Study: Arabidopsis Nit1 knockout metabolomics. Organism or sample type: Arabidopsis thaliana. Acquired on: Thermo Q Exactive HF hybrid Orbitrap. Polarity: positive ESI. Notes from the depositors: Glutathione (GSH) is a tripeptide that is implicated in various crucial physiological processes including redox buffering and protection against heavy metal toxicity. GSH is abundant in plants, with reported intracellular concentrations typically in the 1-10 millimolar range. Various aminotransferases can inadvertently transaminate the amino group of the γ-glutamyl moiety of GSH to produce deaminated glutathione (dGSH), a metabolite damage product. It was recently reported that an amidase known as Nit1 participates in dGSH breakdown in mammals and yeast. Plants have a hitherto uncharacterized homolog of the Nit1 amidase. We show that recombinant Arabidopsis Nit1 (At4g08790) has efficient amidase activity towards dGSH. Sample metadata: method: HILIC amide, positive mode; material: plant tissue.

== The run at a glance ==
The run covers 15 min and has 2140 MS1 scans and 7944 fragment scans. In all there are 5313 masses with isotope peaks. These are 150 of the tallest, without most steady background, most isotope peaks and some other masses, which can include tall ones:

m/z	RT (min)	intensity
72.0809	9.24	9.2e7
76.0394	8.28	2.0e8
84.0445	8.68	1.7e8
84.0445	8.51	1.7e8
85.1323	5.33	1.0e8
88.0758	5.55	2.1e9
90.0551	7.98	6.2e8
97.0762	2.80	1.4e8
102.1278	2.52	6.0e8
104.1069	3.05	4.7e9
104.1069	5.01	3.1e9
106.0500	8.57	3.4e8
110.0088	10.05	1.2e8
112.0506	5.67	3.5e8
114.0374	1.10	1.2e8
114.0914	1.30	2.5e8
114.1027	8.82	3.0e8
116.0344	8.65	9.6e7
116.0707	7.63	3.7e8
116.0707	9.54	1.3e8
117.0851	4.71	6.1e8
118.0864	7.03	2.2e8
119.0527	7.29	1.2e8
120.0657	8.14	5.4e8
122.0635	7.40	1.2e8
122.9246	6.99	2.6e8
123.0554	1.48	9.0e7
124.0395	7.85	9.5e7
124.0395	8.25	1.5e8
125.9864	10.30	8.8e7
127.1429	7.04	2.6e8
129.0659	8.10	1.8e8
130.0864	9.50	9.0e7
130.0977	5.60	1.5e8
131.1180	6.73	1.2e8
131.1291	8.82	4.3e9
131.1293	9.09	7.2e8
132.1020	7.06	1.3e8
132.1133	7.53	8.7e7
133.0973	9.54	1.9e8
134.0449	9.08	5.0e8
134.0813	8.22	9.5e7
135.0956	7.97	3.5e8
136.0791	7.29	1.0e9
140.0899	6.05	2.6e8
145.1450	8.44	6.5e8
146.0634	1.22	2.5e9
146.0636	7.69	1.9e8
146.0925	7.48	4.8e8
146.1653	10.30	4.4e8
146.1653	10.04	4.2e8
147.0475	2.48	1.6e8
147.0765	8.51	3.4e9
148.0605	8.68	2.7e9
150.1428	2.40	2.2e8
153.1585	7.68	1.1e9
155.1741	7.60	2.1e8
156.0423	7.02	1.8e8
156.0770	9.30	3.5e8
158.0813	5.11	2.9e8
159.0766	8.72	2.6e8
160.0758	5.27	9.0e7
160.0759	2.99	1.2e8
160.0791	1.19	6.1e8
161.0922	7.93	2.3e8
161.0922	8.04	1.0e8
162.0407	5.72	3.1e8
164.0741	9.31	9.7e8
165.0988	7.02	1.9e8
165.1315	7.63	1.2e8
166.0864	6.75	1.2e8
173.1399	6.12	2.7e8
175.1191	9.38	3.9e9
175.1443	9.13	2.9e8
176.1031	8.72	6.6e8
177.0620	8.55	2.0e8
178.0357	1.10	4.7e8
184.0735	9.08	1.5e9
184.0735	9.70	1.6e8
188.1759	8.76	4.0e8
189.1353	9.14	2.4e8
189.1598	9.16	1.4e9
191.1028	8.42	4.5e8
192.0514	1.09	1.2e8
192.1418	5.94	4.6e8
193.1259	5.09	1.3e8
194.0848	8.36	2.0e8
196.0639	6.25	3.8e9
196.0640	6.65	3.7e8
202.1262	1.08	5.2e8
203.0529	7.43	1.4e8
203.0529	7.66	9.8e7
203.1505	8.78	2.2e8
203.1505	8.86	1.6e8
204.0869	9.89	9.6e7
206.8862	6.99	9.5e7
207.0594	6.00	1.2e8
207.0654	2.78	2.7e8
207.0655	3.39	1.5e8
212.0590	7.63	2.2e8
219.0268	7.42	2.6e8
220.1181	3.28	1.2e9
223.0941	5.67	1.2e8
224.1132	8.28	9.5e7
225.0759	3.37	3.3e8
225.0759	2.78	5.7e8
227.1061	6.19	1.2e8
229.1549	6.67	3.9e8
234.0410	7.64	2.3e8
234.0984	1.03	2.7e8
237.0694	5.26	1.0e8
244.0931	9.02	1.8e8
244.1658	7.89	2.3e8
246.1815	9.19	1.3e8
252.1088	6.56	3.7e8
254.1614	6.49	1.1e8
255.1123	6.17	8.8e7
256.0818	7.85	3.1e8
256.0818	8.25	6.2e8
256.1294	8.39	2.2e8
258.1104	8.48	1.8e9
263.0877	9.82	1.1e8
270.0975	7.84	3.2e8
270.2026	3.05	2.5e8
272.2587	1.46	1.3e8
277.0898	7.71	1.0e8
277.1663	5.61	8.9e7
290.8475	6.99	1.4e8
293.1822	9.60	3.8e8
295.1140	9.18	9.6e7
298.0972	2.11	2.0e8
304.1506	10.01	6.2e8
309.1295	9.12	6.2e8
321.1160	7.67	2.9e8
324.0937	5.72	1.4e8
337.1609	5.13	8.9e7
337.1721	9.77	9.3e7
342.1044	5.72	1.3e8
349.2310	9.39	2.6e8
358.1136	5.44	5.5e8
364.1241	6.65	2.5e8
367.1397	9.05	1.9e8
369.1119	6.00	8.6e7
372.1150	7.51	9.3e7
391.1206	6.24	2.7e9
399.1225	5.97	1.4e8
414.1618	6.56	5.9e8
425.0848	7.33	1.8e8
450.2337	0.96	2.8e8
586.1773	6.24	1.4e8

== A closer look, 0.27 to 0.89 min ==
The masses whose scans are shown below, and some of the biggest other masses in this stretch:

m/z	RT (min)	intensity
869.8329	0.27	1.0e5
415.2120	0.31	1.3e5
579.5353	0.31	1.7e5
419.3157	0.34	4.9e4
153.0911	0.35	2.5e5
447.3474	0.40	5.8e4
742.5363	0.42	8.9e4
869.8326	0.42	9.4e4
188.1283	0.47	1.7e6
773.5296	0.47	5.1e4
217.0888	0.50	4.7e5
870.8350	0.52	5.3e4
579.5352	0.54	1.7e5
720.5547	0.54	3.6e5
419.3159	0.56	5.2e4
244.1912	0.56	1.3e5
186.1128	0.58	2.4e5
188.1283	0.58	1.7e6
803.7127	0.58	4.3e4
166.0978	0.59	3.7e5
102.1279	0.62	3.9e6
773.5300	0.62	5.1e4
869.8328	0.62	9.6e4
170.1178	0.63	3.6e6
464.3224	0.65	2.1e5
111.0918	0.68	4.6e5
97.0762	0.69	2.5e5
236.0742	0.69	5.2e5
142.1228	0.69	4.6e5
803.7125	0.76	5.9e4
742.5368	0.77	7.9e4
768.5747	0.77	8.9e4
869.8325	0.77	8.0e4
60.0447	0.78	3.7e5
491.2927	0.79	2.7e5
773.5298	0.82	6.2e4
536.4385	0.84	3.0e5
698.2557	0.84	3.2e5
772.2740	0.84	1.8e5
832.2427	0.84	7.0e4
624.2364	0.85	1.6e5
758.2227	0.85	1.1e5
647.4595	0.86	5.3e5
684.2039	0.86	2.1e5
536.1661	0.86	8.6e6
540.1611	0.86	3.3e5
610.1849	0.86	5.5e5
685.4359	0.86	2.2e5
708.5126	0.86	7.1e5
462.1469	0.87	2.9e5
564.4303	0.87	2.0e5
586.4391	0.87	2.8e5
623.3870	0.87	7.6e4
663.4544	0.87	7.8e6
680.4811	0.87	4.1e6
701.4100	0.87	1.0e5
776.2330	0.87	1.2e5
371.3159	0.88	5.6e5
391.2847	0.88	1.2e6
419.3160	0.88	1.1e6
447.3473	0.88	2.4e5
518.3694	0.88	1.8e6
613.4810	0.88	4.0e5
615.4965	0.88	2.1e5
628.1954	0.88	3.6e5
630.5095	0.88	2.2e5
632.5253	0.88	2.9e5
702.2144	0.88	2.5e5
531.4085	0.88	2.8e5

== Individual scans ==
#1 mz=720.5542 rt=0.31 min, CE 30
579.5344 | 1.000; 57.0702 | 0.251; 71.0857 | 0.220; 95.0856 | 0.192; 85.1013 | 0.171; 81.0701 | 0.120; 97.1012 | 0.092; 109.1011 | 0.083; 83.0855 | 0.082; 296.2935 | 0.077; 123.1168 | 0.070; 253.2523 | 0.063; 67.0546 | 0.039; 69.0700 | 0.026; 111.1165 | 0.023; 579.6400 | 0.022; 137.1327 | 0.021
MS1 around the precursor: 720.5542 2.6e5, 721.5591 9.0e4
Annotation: PE 34:0, C39H78NO8P, [M+H]+; phosphatidylethanolamine by its class-specific fragments. Sum composition; the individual chains are not resolved.
Fragment ions:
  m/z 579.5344 C37H71O4+ (C2H8NO4P lost)
  m/z 253.2523 C17H33O+
  m/z 123.1168 C9H15+
  m/z 109.1011 C8H13+
  m/z 97.1012 C7H13+
  m/z 95.0856 C7H11+
  m/z 85.1013 C6H13+
  m/z 83.0855 C6H11+
  m/z 81.0701 C6H9+
  m/z 71.0857 C5H11+
  m/z 57.0702 C4H9+

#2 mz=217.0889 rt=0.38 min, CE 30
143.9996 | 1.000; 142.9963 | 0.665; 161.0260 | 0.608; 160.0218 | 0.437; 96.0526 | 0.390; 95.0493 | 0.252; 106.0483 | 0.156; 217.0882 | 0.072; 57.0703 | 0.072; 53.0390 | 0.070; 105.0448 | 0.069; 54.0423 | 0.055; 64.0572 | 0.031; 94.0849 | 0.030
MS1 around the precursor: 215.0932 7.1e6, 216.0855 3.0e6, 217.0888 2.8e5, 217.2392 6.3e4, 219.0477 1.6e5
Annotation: Probably not a sample metabolite as such: magnesium adduct ion, MgC4H16N3O4Na+. Estimated probability 0.55.

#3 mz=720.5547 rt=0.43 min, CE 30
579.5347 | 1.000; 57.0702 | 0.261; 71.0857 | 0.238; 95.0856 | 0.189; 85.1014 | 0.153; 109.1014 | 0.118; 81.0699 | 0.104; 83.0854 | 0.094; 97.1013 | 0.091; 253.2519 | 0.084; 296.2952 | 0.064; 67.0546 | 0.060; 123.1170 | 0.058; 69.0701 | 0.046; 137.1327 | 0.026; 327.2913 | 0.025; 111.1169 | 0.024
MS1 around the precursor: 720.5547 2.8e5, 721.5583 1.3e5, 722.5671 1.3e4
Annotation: Lipid: PE 34:0 (C39H78NO8P, [M+H]+).
Fragment ions:
  m/z 579.5347 C37H71O4+ (C2H8NO4P lost)
  m/z 296.2952 C19H38NO+
  m/z 123.1170 C9H15+
  m/z 109.1014 C8H13+
  m/z 97.1013 C7H13+
  m/z 95.0856 C7H11+
  m/z 85.1014 C6H13+
  m/z 83.0854 C6H11+
  m/z 81.0699 C6H9+
  m/z 71.0857 C5H11+
  m/z 69.0701 C5H9+
  m/z 67.0546 C5H7+
  m/z 57.0702 C4H9+

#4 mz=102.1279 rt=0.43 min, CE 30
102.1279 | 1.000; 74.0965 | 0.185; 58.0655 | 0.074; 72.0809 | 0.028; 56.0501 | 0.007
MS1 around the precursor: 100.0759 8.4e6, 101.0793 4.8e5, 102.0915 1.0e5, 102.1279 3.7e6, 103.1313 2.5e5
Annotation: C6H16N+; most likely C6H15N as [M+H]+. No structure assigned. Estimated probability 0.92. Class: Organonitrogen compounds.
Fragment ions:
  m/z 102.1279 C6H16N+ (precursor)
  m/z 74.0965 C4H12N+ (C2H4 lost)
  m/z 72.0809 C4H10N+ (C2H6 lost)
  m/z 58.0655 C3H8N+ (C3H8 lost)
Ranked candidates for C6H15N [M+H]+:
  Triethylamine, CCN(CC)CC (45%)
  not listed (55%)

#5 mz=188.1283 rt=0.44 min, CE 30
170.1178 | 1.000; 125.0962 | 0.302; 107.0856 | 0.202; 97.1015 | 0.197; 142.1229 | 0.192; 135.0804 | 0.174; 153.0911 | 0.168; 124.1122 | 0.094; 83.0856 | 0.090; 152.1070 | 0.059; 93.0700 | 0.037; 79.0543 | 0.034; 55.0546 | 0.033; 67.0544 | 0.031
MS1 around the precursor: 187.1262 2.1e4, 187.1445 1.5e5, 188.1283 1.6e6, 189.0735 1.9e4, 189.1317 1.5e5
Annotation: C9H18NO3+; most likely C9H17NO3 as [M+H]+. No structure assigned. Estimated probability 0.98. Class: Fatty Acyls.
Fragment ions:
  m/z 170.1178 C9H16NO2+ (H2O lost)
  m/z 153.0911 C9H13O2+ (H2O + NH3 lost)
  m/z 152.1070 C9H14NO+ (2 H2O lost)
  m/z 142.1229 C8H16NO+ (CH2O2 lost)
  m/z 135.0804 C9H11O+ (2 H2O + NH3 lost)
  m/z 125.0962 C8H13O+ (CH5NO2 lost)
  m/z 124.1122 C8H14N+ (CH2O2 + H2O lost)
  m/z 107.0856 C8H11+
  m/z 97.1015 C7H13+ (C2H5NO3 lost)
  m/z 83.0856 C6H11+ (C3H7NO3 lost)
Ranked candidates for C9H17NO3 [M+H]+:
  9-amino-9-oxononanoic acid, NC(=O)CCCCCCCC(=O)O (35%)
  8-amino-7-oxononanoic acid, CC(N)C(=O)CCCCCC(=O)O (7%)
  8-amino-2-methyl-8-oxooctanoic acid, CC(CCCCCC(N)=O)C(=O)O (5%)
  not listed (53%)

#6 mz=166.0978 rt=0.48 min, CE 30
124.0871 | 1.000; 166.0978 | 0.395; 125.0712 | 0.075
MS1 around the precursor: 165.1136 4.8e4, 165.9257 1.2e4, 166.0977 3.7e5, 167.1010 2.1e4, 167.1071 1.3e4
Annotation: C8H12N3O+; most likely C8H11N3O as [M+H]+. No structure assigned. Estimated probability 0.98.
Fragment ions:
  m/z 166.0978 C8H12N3O+ (precursor)
  m/z 125.0712 C6H9N2O+ (C2H3N lost)
  m/z 124.0871 C6H10N3+ (C2H2O lost)

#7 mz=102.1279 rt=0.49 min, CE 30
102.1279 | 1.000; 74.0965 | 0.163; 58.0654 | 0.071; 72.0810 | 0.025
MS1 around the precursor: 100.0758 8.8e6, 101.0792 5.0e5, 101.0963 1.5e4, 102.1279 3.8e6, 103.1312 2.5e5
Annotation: C6H16N+; most likely C6H15N as [M+H]+. No structure assigned. Estimated probability 0.92.
Fragment ions:
  m/z 102.1279 C6H16N+ (precursor)
  m/z 74.0965 C4H12N+ (C2H4 lost)
  m/z 72.0810 C4H10N+ (C2H6 lost)
  m/z 58.0654 C3H8N+ (C3H8 lost)
Ranked candidates for C6H15N [M+H]+:
  Triethylamine, CCN(CC)CC (45%)
  not listed (55%)

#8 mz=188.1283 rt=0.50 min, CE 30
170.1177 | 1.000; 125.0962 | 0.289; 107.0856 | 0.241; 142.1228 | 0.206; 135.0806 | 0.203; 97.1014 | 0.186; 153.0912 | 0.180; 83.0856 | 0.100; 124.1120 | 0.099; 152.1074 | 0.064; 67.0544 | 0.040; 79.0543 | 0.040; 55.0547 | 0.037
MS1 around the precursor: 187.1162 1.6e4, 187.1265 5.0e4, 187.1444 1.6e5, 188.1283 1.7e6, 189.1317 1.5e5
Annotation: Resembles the [M+H]+ spectrum of Azelaic acid (O=C(O)CCCCCCCC(=O)O, m/z 189.1121); the precursor differs by +HN -O. 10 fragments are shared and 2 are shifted. Ion C9H18NO3+, neutral C9H17NO3. Likely change: O replaced by NH (such as acid to amide). The scaffold is a hypothesis.
Fragment ions:
  m/z 170.1177 C9H16NO2+ (H2O lost)
  m/z 153.0912 C9H13O2+ (H2O + NH3 lost)
  m/z 152.1074 C9H14NO+ (2 H2O lost)
  m/z 142.1228 C8H16NO+ (CH2O2 lost)
  m/z 135.0806 C9H11O+ (2 H2O + NH3 lost)
  m/z 125.0962 C8H13O+ (CH5NO2 lost)
  m/z 124.1120 C8H14N+ (CH2O2 + H2O lost)
  m/z 107.0856 C8H11+
  m/z 97.1014 C7H13+ (C2H5NO3 lost)
  m/z 83.0856 C6H11+ (C3H7NO3 lost)
  m/z 79.0543 C6H7+
  m/z 67.0544 C5H7+ (C4H11NO3 lost)
  m/z 55.0547 C4H7+ (C5H11NO3 lost)

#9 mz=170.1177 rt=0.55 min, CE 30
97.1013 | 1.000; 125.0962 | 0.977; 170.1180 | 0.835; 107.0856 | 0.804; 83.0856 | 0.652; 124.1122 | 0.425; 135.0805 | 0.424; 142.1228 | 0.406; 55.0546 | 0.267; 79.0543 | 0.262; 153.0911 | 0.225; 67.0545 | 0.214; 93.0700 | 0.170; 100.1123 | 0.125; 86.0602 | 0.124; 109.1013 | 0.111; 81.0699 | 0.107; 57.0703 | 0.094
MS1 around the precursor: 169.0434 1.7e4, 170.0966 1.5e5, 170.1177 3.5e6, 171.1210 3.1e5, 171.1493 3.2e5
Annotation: Composition C9H16NO2+; not identified further. Estimated probability 1.00.
Fragment ions:
  m/z 170.1180 C9H16NO2+ (precursor)
  m/z 153.0911 C9H13O2+ (NH3 lost)
  m/z 142.1228 C8H16NO+ (CO lost)
  m/z 135.0805 C9H11O+ (H2O + NH3 lost)
  m/z 125.0962 C8H13O+ (CH3NO lost)
  m/z 124.1122 C8H14N+ (CH2O2 lost)
  m/z 109.1013 C8H13+ (CH3NO2 lost)
  m/z 107.0856 C8H11+ (CH5NO2 lost)
  m/z 100.1123 C6H14N+ (C3H2O2 lost)
  m/z 97.1013 C7H13+ (C2H3NO2 lost)
  m/z 93.0700 C7H9+ (C2H7NO2 lost)
  m/z 86.0602 C4H8NO+ (C5H8O lost)
  m/z 83.0856 C6H11+ (C3H5NO2 lost)
  m/z 81.0699 C6H9+ (C3H7NO2 lost)
  m/z 79.0543 C6H7+ (C3H9NO2 lost)
  m/z 67.0545 C5H7+ (C4H9NO2 lost)
  m/z 57.0703 C4H9+ (C5H7NO2 lost)
  m/z 55.0546 C4H7+ (C5H9NO2 lost)

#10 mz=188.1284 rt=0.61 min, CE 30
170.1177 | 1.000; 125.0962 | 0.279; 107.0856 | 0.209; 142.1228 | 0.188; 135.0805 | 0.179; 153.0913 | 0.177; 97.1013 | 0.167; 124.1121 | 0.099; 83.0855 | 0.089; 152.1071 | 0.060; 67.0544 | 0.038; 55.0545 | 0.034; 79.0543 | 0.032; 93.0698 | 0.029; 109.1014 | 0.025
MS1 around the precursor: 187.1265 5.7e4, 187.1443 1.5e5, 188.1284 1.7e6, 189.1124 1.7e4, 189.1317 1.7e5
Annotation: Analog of Azelaic acid (O=C(O)CCCCCCCC(=O)O); mass difference -0.9840, +HN -O. 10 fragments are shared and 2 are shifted. So [M+H]+ of C9H17NO3. Likely change: O replaced by NH (such as acid to amide). The link is tentative.
Fragment ions:
  m/z 170.1177 C9H16NO2+ (H2O lost)
  m/z 153.0913 C9H13O2+ (H2O + NH3 lost)
  m/z 152.1071 C9H14NO+ (2 H2O lost)
  m/z 142.1228 C8H16NO+ (CH2O2 lost)
  m/z 135.0805 C9H11O+ (2 H2O + NH3 lost)
  m/z 125.0962 C8H13O+ (CH5NO2 lost)
  m/z 124.1121 C8H14N+ (CH2O2 + H2O lost)
  m/z 109.1014 C8H13+ (CH5NO3 lost)
  m/z 107.0856 C8H11+
  m/z 97.1013 C7H13+ (C2H5NO3 lost)
  m/z 93.0698 C7H9+
  m/z 83.0855 C6H11+ (C3H7NO3 lost)
  m/z 79.0543 C6H7+
  m/z 67.0544 C5H7+ (C4H11NO3 lost)
  m/z 55.0545 C4H7+ (C5H11NO3 lost)

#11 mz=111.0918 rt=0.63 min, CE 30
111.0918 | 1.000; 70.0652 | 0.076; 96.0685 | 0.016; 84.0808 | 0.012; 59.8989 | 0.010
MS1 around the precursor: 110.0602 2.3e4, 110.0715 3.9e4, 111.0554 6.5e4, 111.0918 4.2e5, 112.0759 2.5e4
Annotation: Composition C6H11N2+; not identified further. Estimated probability 0.99.
Fragment ions:
  m/z 111.0918 C6H11N2+ (precursor)
  m/z 84.0808 C5H10N+ (HCN lost)
  m/z 70.0652 C4H8N+ (C2H3N lost)

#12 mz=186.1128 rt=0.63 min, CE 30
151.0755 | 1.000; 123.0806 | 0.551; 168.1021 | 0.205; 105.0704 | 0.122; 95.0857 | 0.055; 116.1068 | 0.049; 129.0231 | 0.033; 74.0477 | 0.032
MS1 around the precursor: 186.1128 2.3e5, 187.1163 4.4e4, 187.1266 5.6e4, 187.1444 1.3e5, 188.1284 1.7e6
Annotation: Composition C9H16NO3+; not identified further. Estimated probability 1.00.
Fragment ions:
  m/z 168.1021 C9H14NO2+ (H2O lost)
  m/z 151.0755 C9H11O2+ (H2O + NH3 lost)
  m/z 123.0806 C8H11O+ (CH5NO2 lost)
  m/z 116.1068 C6H14NO+ (C3H2O2 lost)
  m/z 105.0704 C8H9+
  m/z 95.0857 C7H11+ (C2H5NO3 lost)

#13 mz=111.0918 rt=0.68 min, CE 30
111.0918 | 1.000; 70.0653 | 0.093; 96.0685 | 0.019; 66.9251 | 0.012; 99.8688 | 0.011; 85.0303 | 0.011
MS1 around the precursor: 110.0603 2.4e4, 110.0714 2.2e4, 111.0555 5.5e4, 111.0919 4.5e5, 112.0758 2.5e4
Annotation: Composition C6H11N2+; not identified further. Estimated probability 0.99.
Fragment ions:
  m/z 111.0918 C6H11N2+ (precursor)
  m/z 70.0653 C4H8N+ (C2H3N lost)

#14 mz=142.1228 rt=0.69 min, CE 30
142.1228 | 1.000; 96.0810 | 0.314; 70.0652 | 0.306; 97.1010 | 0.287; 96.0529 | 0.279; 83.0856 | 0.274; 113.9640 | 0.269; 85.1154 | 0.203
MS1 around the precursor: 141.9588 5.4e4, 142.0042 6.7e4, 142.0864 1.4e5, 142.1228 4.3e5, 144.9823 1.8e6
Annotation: Composition C8H16NO+; not identified further. Estimated probability 1.00.
Fragment ions:
  m/z 142.1228 C8H16NO+ (precursor)
  m/z 97.1010 C7H13+ (CH3NO lost)
  m/z 96.0810 C6H10N+ (C2H6O lost)
  m/z 83.0856 C6H11+ (C2H5NO lost)
  m/z 70.0652 C4H8N+ (C4H8O lost)
Ranked candidates for C8H17NO2 [M+H-H2O]+:
  Pregabalin, CC(C)CC(CN)CC(=O)O (18%)
  not listed (82%)

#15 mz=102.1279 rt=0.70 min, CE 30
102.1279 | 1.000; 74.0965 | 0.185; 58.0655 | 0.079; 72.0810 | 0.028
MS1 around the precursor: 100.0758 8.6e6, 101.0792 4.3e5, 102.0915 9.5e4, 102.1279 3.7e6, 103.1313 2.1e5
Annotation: C6H16N+; most likely C6H15N as [M+H]+. No structure assigned. Estimated probability 0.92.
Fragment ions:
  m/z 102.1279 C6H16N+ (precursor)
  m/z 74.0965 C4H12N+ (C2H4 lost)
  m/z 72.0810 C4H10N+ (C2H6 lost)
  m/z 58.0655 C3H8N+ (C3H8 lost)
Ranked candidates for C6H15N [M+H]+:
  Triethylamine, CCN(CC)CC (45%)
  not listed (55%)

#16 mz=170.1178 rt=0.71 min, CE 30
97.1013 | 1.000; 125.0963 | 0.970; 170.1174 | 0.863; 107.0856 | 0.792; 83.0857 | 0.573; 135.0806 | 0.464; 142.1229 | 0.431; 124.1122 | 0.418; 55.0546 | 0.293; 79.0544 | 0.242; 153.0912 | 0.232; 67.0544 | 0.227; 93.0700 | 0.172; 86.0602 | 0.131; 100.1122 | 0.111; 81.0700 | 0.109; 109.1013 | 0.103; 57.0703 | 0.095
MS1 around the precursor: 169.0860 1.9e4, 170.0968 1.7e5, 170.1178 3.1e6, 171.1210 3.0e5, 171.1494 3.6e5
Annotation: Composition C9H16NO2+; not identified further. Estimated probability 1.00.
Fragment ions:
  m/z 170.1174 C9H16NO2+ (precursor)
  m/z 153.0912 C9H13O2+ (NH3 lost)
  m/z 142.1229 C8H16NO+ (CO lost)
  m/z 135.0806 C9H11O+ (H2O + NH3 lost)
  m/z 125.0963 C8H13O+ (CH3NO lost)
  m/z 124.1122 C8H14N+ (CH2O2 lost)
  m/z 109.1013 C8H13+ (CH3NO2 lost)
  m/z 107.0856 C8H11+ (CH5NO2 lost)
  m/z 100.1122 C6H14N+ (C3H2O2 lost)
  m/z 97.1013 C7H13+ (C2H3NO2 lost)
  m/z 93.0700 C7H9+ (C2H7NO2 lost)
  m/z 86.0602 C4H8NO+ (C5H8O lost)
  m/z 83.0857 C6H11+ (C3H5NO2 lost)
  m/z 81.0700 C6H9+ (C3H7NO2 lost)
  m/z 79.0544 C6H7+ (C3H9NO2 lost)
  m/z 67.0544 C5H7+ (C4H9NO2 lost)
  m/z 57.0703 C4H9+ (C5H7NO2 lost)
  m/z 55.0546 C4H7+ (C5H9NO2 lost)

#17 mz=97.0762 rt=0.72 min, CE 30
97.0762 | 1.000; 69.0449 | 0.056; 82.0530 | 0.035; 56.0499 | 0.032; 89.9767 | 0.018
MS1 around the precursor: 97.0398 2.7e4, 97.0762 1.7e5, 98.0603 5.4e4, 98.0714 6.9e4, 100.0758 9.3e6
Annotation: Composition C5H9N2+; not identified further. Estimated probability 1.00.
Fragment ions:
  m/z 97.0762 C5H9N2+ (precursor)
  m/z 69.0449 C3H5N2+ (C2H4 lost)
  m/z 56.0499 C3H6N+ (C2H3N lost)

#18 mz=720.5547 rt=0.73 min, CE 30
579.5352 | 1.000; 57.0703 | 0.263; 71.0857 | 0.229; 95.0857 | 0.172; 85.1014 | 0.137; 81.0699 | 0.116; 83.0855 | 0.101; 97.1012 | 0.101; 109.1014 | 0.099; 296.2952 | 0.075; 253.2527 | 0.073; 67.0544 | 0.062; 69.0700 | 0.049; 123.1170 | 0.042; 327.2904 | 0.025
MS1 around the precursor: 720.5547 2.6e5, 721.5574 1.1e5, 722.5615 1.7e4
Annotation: PE 34:0, C39H78NO8P, [M+H]+; phosphatidylethanolamine by its class-specific fragments. Only the total of carbons and double bonds is known.
Fragment ions:
  m/z 579.5352 C37H71O4+ (C2H8NO4P lost)
  m/z 296.2952 C19H38NO+
  m/z 253.2527 C17H33O+
  m/z 123.1170 C9H15+
  m/z 109.1014 C8H13+
  m/z 97.1012 C7H13+
  m/z 95.0857 C7H11+
  m/z 85.1014 C6H13+
  m/z 83.0855 C6H11+
  m/z 81.0699 C6H9+
  m/z 71.0857 C5H11+
  m/z 69.0700 C5H9+
  m/z 67.0544 C5H7+
  m/z 57.0703 C4H9+

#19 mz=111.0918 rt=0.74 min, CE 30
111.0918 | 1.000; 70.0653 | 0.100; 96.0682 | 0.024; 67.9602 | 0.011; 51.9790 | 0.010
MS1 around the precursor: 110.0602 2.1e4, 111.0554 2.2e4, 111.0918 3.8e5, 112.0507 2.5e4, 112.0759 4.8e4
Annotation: Composition C6H11N2+; not identified further. Estimated probability 0.99.
Fragment ions:
  m/z 111.0918 C6H11N2+ (precursor)
  m/z 70.0653 C4H8N+ (C2H3N lost)

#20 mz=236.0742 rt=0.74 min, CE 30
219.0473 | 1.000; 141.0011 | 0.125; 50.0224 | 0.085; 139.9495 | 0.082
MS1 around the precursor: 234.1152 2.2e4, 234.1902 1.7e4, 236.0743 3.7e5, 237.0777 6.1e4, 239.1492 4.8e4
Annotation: Composition C12H14NO2S+; not identified further. Estimated probability 0.92.
Fragment ions:
  m/z 219.0473 C12H11O2S+ (NH3 lost)
  m/z 141.0011 C6H5O2S+ (C6H9N lost)

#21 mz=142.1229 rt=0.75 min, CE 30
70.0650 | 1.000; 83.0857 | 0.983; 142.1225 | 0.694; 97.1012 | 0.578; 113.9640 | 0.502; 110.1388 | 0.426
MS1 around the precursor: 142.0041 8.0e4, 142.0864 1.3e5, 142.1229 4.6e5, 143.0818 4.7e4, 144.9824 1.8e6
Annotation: Composition C8H16NO+; not identified further. Estimated probability 0.98.
Fragment ions:
  m/z 142.1225 C8H16NO+ (precursor)
  m/z 97.1012 C7H13+ (CH3NO lost)
  m/z 83.0857 C6H11+ (C2H5NO lost)
  m/z 70.0650 C4H8N+ (C4H8O lost)

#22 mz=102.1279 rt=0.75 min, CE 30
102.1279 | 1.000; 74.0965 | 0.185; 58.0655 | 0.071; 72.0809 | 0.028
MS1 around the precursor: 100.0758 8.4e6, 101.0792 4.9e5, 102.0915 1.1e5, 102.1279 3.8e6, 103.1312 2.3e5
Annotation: C6H16N+; most likely C6H15N as [M+H]+. No structure assigned. Estimated probability 0.92.
Fragment ions:
  m/z 102.1279 C6H16N+ (precursor)
  m/z 74.0965 C4H12N+ (C2H4 lost)
  m/z 72.0809 C4H10N+ (C2H6 lost)
  m/z 58.0655 C3H8N+ (C3H8 lost)
Ranked candidates for C6H15N [M+H]+:
  Triethylamine, CCN(CC)CC (45%)
  not listed (55%)

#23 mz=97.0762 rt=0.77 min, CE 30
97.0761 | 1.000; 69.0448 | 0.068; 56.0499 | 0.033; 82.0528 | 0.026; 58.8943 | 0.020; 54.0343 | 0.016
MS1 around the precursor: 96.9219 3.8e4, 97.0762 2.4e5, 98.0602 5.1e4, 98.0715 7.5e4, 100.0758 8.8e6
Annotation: Composition C5H9N2+; not identified further. Estimated probability 1.00.
Fragment ions:
  m/z 97.0761 C5H9N2+ (precursor)
  m/z 69.0448 C3H5N2+ (C2H4 lost)
  m/z 56.0499 C3H6N+ (C2H3N lost)
  m/z 54.0343 C3H4N+ (C2H5N lost)

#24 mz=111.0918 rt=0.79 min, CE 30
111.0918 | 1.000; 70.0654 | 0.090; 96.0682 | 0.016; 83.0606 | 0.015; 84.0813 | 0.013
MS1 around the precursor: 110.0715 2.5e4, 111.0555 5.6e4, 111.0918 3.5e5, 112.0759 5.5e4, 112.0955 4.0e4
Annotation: Composition C6H11N2+; not identified further. Estimated probability 0.99.
Fragment ions:
  m/z 111.0918 C6H11N2+ (precursor)
  m/z 84.0813 C5H10N+ (HCN lost)
  m/z 83.0606 C4H7N2+ (C2H4 lost)
  m/z 70.0654 C4H8N+ (C2H3N lost)

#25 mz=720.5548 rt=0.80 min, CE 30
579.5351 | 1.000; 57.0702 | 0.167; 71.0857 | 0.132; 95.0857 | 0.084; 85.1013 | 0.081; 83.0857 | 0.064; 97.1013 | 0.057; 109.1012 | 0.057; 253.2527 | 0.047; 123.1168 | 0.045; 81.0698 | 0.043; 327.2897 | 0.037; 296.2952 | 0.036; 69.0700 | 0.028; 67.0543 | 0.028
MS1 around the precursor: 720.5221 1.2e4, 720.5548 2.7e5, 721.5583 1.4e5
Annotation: PE 34:0, C39H78NO8P, [M+H]+; phosphatidylethanolamine by its class-specific fragments. Only the total of carbons and double bonds is known.
Fragment ions:
  m/z 579.5351 C37H71O4+ (C2H8NO4P lost)
  m/z 253.2527 C17H33O+
  m/z 123.1168 C9H15+
  m/z 109.1012 C8H13+
  m/z 97.1013 C7H13+
  m/z 95.0857 C7H11+
  m/z 85.1013 C6H13+
  m/z 83.0857 C6H11+
  m/z 81.0698 C6H9+
  m/z 71.0857 C5H11+
  m/z 57.0702 C4H9+

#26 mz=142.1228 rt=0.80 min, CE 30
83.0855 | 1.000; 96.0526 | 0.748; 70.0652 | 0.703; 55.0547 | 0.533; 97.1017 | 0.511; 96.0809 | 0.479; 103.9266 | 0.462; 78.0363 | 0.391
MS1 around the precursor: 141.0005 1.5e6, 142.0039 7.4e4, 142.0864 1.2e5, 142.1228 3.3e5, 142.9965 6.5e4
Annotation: Composition C8H16NO+; not identified further. Estimated probability 0.94.
Fragment ions:
  m/z 97.1017 C7H13+ (CH3NO lost)
  m/z 96.0809 C6H10N+ (C2H6O lost)
  m/z 83.0855 C6H11+ (C2H5NO lost)
  m/z 70.0652 C4H8N+ (C4H8O lost)
  m/z 55.0547 C4H7+ (C4H9NO lost)

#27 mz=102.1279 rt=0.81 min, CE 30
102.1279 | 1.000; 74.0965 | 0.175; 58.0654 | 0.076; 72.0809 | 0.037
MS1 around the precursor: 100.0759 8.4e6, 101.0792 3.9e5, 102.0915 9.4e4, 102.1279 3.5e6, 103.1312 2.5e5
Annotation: C6H16N+; most likely C6H15N as [M+H]+. No structure assigned. Estimated probability 0.92.
Fragment ions:
  m/z 102.1279 C6H16N+ (precursor)
  m/z 74.0965 C4H12N+ (C2H4 lost)
  m/z 72.0809 C4H10N+ (C2H6 lost)
  m/z 58.0654 C3H8N+ (C3H8 lost)
Ranked candidates for C6H15N [M+H]+:
  Triethylamine, CCN(CC)CC (45%)
  not listed (55%)

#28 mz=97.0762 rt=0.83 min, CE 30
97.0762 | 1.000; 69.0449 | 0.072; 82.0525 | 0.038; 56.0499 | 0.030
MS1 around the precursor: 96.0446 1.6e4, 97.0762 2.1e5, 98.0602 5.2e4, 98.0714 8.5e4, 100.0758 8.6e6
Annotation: Composition C5H9N2+; not identified further. Estimated probability 1.00.
Fragment ions:
  m/z 97.0762 C5H9N2+ (precursor)
  m/z 69.0449 C3H5N2+ (C2H4 lost)
  m/z 56.0499 C3H6N+ (C2H3N lost)

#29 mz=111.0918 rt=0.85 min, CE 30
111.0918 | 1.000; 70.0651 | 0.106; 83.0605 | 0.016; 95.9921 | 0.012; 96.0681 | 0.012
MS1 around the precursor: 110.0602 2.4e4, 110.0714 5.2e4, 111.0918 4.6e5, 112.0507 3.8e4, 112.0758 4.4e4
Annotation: Composition C6H11N2+; not identified further. Estimated probability 0.99.
Fragment ions:
  m/z 111.0918 C6H11N2+ (precursor)
  m/z 83.0605 C4H7N2+ (C2H4 lost)
  m/z 70.0651 C4H8N+ (C2H3N lost)

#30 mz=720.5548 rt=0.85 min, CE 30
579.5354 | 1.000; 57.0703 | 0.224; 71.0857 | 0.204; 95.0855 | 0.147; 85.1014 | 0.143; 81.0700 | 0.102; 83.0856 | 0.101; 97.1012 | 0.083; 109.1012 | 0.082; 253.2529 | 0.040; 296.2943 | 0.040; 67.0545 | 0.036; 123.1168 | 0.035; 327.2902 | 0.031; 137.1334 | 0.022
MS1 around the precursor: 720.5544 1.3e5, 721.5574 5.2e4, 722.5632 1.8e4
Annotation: [M+H]+ of PE 34:0, C39H78NO8P (rule-based lipid annotation).
Fragment ions:
  m/z 579.5354 C37H71O4+ (C2H8NO4P lost)
  m/z 109.1012 C8H13+
  m/z 97.1012 C7H13+
  m/z 95.0855 C7H11+
  m/z 85.1014 C6H13+
  m/z 83.0856 C6H11+
  m/z 81.0700 C6H9+
  m/z 71.0857 C5H11+
  m/z 57.0703 C4H9+

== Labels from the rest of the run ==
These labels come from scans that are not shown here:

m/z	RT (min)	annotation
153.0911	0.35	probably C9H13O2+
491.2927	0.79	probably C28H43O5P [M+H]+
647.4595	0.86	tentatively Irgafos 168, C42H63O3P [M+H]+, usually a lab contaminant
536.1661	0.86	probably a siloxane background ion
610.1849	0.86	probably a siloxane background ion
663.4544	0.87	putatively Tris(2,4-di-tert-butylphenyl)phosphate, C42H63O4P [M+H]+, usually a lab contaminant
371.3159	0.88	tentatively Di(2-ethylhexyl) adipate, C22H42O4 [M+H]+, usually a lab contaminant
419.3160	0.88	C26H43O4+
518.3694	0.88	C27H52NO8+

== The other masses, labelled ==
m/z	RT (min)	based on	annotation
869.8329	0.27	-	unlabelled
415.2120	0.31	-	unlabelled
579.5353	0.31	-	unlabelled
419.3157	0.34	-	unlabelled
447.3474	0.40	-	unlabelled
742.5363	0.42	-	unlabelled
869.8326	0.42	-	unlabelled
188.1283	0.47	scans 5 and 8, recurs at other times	probably C9H17NO3 [M+H]+ (perhaps background, or a peak's tail)
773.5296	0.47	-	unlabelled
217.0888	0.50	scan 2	probably a magnesium adduct ion
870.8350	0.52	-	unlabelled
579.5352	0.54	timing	probably an in-source fragment of the molecule that gives 720.5547 (PE 34:0)
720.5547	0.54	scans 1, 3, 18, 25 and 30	PE 34:0, C39H78NO8P [M+H]+
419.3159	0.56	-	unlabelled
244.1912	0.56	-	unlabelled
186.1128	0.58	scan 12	C9H16NO3+
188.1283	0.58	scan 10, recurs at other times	probably C9H17NO3 [M+H]+ (perhaps background, or a peak's tail)
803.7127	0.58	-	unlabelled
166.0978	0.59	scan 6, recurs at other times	probably C8H11N3O [M+H]+ (perhaps background, or a peak's tail)
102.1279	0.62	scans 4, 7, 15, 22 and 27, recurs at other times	probably C6H15N [M+H]+ (perhaps background, or a peak's tail)
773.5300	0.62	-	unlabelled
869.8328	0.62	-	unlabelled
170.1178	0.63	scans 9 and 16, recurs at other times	C9H16NO2+ (perhaps background, or a peak's tail)
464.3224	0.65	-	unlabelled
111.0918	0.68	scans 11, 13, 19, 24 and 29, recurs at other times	C6H11N2+ (perhaps background, or a peak's tail)
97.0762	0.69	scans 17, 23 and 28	C5H9N2+
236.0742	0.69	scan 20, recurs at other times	C12H14NO2S+ (perhaps background, or a peak's tail)
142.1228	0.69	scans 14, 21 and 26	C8H16NO+
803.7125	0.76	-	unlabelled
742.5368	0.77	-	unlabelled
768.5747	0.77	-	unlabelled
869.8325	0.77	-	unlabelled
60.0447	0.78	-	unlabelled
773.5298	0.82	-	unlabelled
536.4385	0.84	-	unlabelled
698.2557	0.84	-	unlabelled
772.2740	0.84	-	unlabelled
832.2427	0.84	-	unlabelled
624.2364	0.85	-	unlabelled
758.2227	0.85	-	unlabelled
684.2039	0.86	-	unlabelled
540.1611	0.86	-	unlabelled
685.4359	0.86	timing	probably [M+Na]+ of the molecule that gives 663.4544 (putatively Tris(2,4-di-tert-butylphenyl)phosphate), usually a lab contaminant
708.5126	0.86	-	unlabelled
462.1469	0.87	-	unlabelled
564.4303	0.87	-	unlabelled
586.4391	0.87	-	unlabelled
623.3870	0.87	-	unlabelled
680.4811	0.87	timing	probably [M+NH4]+ of the molecule that gives 663.4544 (putatively Tris(2,4-di-tert-butylphenyl)phosphate), usually a lab contaminant
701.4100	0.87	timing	probably [M+K]+ of the molecule that gives 663.4544 (putatively Tris(2,4-di-tert-butylphenyl)phosphate), usually a lab contaminant
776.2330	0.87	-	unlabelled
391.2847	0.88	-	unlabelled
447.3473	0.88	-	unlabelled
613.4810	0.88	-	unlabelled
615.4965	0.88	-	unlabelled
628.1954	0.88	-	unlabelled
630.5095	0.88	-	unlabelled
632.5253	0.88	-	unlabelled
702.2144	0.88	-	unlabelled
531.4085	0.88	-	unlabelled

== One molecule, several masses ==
- At 0.54 min, 2 masses probably come from one molecule, PE 34:0 (C39H78NO8P): 720.5547 [M+H]+ and 579.5352 fragment.
- At 0.87 min, 4 masses probably come from one molecule, putatively Tris(2,4-di-tert-butylphenyl)phosphate (C42H63O4P), usually a lab contaminant: 663.4544 [M+H]+, 685.4359 [M+Na]+, 680.4811 [M+NH4]+ and 701.4100 [M+K]+.